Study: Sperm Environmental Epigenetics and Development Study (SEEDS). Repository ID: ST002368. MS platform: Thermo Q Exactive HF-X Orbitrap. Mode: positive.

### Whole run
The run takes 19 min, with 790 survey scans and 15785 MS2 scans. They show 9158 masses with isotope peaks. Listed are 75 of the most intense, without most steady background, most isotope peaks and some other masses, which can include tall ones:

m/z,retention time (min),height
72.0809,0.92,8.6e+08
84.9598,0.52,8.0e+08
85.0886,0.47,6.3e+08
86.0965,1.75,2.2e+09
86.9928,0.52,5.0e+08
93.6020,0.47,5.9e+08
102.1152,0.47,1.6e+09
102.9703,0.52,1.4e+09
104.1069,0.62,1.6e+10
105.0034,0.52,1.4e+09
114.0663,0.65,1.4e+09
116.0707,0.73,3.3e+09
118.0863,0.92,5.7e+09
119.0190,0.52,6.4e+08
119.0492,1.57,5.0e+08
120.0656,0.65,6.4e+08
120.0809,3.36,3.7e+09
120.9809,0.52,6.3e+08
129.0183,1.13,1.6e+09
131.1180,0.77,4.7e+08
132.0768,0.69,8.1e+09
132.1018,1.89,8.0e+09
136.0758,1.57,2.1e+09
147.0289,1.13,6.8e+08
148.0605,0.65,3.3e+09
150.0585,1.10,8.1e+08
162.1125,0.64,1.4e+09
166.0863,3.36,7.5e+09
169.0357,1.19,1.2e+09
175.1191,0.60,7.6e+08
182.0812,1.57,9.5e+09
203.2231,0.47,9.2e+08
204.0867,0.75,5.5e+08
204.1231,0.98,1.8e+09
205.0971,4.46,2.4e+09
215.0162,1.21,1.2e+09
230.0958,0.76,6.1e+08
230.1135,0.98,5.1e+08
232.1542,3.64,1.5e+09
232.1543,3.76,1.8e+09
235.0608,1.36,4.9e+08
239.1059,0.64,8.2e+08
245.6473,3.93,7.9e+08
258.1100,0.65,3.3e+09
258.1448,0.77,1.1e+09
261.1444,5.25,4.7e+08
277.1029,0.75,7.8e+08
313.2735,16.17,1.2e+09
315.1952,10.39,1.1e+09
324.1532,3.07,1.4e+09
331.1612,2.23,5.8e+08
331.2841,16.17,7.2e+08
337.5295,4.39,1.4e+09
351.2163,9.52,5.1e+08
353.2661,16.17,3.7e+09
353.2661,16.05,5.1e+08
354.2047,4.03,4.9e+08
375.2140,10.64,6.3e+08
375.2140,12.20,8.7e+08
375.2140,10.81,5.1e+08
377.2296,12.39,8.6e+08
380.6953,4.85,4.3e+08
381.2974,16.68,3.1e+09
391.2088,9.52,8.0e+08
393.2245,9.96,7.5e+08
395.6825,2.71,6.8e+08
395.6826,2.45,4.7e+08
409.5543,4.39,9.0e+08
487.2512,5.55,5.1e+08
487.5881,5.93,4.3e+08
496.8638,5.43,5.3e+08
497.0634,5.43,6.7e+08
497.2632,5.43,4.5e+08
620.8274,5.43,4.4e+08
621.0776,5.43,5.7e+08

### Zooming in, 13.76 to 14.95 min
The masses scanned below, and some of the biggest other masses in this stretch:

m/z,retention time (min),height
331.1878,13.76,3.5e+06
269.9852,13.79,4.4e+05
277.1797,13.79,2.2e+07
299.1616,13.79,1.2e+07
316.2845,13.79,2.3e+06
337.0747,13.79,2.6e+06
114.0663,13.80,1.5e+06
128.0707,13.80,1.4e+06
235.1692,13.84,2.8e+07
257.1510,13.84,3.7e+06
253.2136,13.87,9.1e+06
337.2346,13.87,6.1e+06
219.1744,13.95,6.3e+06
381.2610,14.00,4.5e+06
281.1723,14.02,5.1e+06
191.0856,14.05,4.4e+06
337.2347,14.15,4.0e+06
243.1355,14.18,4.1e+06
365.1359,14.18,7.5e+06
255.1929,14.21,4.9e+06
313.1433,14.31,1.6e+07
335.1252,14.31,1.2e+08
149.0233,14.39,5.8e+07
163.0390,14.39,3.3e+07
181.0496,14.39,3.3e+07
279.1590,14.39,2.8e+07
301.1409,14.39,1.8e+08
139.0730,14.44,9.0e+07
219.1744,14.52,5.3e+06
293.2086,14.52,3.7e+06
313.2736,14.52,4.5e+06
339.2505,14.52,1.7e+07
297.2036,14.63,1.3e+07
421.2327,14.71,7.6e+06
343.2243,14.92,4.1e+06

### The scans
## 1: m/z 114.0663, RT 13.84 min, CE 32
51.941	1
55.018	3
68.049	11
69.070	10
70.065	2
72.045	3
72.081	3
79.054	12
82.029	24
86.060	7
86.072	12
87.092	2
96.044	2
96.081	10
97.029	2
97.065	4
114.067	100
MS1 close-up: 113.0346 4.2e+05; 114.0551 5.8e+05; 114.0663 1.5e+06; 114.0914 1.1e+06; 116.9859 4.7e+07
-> Ion formula C4H8N3O+; adduct and structure open. The spectrum may be mixed.

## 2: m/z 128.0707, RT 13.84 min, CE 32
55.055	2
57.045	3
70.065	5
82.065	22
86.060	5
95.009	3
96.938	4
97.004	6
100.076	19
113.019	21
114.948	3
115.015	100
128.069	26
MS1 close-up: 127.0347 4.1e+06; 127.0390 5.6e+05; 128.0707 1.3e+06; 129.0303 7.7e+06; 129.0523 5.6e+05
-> Ion formula C6H10NO2+; adduct and structure open. A better scan would help confirm this. Much of the strong signal is not assigned to this ion.

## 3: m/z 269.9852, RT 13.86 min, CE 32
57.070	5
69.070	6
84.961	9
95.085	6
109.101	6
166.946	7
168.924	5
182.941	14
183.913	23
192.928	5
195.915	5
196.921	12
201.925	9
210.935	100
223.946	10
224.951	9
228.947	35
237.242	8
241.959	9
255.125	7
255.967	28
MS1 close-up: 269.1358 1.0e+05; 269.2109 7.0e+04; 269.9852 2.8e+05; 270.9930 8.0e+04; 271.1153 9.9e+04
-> Reads as inorganic or metal-containing ion. (p = 0.80)

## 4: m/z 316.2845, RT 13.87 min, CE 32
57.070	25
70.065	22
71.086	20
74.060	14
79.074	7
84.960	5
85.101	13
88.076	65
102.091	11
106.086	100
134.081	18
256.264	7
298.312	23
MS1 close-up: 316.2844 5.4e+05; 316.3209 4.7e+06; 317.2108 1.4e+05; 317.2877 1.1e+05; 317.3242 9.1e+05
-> Likely formula C18H37NO3 ([M+H]+, ion C18H38NO3+). (p = 0.70) The spectrum may be mixed.
Candidates for C18H37NO3 [M+H]+, with the chance of each:
N,N-bis(2-hydroxyethyl)tetradecanamide, CCCCCCCCCCCCCC(=O)N(CCO)CCO 0.25
not listed 0.75
Peak assignments:
57.070 C4H9+
70.065 C4H8N+
71.086 C5H11+
74.060 C3H8NO+
85.101 C6H13+
88.076 C4H10NO+
102.091 C5H12NO+
106.086 C4H12NO2+
134.081 C5H12NO3+ loss of C13H26
256.264 C16H34NO+ loss of C2H4O2

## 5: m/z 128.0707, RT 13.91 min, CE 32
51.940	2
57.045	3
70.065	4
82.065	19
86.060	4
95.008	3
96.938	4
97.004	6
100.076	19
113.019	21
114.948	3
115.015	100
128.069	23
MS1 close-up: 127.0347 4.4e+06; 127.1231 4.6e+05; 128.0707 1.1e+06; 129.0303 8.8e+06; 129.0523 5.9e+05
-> Ion formula C6H10NO2+; adduct and structure open. A better scan would help confirm this. Much of the strong signal is not assigned to this ion.

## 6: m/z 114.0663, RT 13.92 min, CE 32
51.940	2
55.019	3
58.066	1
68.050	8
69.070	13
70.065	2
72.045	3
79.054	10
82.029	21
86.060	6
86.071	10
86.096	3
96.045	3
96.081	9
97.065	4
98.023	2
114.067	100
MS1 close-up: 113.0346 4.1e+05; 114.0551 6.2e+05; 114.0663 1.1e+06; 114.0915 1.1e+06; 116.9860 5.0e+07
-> Ion formula C4H8N3O+; adduct and structure open. The spectrum may be mixed.

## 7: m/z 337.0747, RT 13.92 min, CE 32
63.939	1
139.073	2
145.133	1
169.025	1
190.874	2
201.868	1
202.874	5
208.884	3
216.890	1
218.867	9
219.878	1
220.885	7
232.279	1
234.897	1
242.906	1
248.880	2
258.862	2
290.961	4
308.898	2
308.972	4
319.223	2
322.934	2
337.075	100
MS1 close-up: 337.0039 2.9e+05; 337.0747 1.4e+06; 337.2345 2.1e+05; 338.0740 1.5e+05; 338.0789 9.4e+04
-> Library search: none. No confident formula. Small ions: 169.025 C6H5N2O4+.

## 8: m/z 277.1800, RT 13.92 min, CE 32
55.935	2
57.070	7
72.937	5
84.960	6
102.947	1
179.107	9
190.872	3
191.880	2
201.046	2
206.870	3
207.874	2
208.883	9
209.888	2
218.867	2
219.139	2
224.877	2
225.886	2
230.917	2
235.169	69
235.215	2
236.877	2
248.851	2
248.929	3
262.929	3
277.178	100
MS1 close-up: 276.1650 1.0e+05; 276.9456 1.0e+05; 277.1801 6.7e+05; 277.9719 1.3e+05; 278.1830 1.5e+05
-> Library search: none. Formula candidates: C17H25O3+ 0.50. Assuming C17H25O3+: assigned product ions: 235.169 C15H23O2+, 179.107 C11H15O2+, 57.070 C4H9+. Losses from the precursor: C2H2O to 235.169.

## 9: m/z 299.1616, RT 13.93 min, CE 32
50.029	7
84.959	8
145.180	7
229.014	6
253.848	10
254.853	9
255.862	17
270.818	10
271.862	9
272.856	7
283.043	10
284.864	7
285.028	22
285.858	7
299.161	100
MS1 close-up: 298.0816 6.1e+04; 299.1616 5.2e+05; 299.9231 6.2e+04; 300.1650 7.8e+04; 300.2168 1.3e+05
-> Ion formula C17H24NaO3+; adduct and structure open. A better scan would help confirm this.

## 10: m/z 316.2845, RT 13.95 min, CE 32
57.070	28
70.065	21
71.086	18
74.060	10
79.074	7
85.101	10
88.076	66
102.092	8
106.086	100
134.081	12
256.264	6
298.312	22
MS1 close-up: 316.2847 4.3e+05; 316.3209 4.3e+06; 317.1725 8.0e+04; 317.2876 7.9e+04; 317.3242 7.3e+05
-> Likely formula C18H37NO3 ([M+H]+, ion C18H38NO3+). (p = 0.70) The spectrum may be mixed.
Candidates for C18H37NO3 [M+H]+, with the chance of each:
N,N-bis(2-hydroxyethyl)tetradecanamide, CCCCCCCCCCCCCC(=O)N(CCO)CCO 0.25
not listed 0.75
Peak assignments:
57.070 C4H9+
70.065 C4H8N+
71.086 C5H11+
74.060 C3H8NO+
85.101 C6H13+
88.076 C4H10NO+
102.092 C5H12NO+
106.086 C4H12NO2+
134.081 C5H12NO3+ loss of C13H26
256.264 C16H34NO+ loss of C2H4O2

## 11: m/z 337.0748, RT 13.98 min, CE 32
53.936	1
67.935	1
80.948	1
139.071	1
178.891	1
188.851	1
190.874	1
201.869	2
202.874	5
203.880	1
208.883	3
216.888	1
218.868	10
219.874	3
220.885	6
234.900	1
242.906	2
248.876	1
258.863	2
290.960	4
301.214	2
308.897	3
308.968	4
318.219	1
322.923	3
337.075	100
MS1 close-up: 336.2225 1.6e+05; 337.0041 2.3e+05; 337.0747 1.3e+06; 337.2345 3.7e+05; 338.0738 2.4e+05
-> Likely iron adduct ion: Fe2C9H27N3O3+. (p = 0.53)

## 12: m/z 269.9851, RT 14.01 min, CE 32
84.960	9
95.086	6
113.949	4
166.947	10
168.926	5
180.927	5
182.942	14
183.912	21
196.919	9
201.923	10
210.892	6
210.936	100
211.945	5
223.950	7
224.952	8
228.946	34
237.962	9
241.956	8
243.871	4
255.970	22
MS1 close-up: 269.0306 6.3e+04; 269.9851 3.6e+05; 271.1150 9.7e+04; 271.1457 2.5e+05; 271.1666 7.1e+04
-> Reads as inorganic or metal-containing ion. (p = 0.80)

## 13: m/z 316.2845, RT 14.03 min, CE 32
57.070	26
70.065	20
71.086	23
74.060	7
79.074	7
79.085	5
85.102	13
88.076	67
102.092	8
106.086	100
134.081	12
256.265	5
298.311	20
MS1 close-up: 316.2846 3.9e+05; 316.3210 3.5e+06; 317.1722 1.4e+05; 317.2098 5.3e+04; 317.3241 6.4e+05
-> Likely formula C18H37NO3 ([M+H]+, ion C18H38NO3+). (p = 0.70) The spectrum may be mixed.
Candidates for C18H37NO3 [M+H]+, with the chance of each:
N,N-bis(2-hydroxyethyl)tetradecanamide, CCCCCCCCCCCCCC(=O)N(CCO)CCO 0.25
not listed 0.75
Peak assignments:
57.070 C4H9+
70.065 C4H8N+
71.086 C5H11+
74.060 C3H8NO+
85.102 C6H13+
88.076 C4H10NO+
102.092 C5H12NO+
106.086 C4H12NO2+
134.081 C5H12NO3+ loss of C13H26

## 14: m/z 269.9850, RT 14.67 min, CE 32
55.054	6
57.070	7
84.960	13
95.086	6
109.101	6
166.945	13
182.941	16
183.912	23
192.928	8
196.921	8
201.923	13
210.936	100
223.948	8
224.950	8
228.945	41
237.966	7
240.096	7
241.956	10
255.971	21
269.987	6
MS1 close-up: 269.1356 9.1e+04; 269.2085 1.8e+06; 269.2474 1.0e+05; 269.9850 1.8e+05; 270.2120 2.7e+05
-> Reads as inorganic or metal-containing ion. (p = 0.80) The spectrum may be mixed.

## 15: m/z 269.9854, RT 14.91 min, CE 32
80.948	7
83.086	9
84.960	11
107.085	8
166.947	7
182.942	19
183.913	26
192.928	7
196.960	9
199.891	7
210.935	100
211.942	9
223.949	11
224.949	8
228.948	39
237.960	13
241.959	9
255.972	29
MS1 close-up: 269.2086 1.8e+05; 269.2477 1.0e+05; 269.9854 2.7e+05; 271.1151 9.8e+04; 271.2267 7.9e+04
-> Reads as inorganic or metal-containing ion. (p = 0.80)

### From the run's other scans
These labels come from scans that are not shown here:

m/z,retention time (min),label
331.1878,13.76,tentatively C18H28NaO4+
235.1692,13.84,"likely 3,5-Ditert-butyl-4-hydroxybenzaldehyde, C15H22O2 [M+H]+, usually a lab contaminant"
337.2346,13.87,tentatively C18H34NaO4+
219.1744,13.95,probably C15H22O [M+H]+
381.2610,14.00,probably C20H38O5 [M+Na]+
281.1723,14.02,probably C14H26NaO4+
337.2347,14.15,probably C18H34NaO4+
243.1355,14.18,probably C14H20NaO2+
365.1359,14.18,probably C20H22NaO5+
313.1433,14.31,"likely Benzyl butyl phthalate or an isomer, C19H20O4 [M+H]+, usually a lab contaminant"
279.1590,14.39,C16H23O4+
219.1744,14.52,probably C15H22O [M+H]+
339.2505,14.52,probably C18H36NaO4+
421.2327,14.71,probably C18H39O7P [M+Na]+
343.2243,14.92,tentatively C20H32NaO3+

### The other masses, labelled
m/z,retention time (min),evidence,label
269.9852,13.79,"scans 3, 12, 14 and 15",probably an inorganic or metal-containing ion
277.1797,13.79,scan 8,unknown
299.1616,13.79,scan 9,probably C17H24NaO3+
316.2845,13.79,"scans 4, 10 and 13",probably C18H37NO3 [M+H]+ (the spectrum may be mixed)
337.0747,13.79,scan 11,probably an iron adduct ion
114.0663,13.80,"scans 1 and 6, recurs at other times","probably C4H8N3O+ (the spectrum may be mixed) (perhaps background, or a peak's tail)"
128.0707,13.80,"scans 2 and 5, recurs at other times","probably C6H10NO2+ (the spectrum may be mixed) (perhaps background, or a peak's tail)"
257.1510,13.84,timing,"probably [M+Na]+ of the molecule that gives 235.1692 (likely 3,5-Ditert-butyl-4-hydroxybenzaldehyde), usually a lab contaminant"
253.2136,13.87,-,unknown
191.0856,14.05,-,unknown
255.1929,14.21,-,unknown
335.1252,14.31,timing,"probably [M+Na]+ of the molecule that gives 313.1433 (likely Benzyl butyl phthalate or an isomer), usually a lab contaminant"
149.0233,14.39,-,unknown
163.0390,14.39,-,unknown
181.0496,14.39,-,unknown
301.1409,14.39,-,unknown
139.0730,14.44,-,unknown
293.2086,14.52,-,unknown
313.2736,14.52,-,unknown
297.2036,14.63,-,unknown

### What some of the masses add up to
- At 13.84 min, 2 masses probably come from one molecule, likely 3,5-Ditert-butyl-4-hydroxybenzaldehyde (C15H22O2), usually a lab contaminant: 235.1692 [M+H]+ and 257.1510 [M+Na]+.
- At 14.31 min, 2 masses probably come from one molecule, likely Benzyl butyl phthalate or an isomer (C19H20O4), usually a lab contaminant: 313.1433 [M+H]+ and 335.1252 [M+Na]+.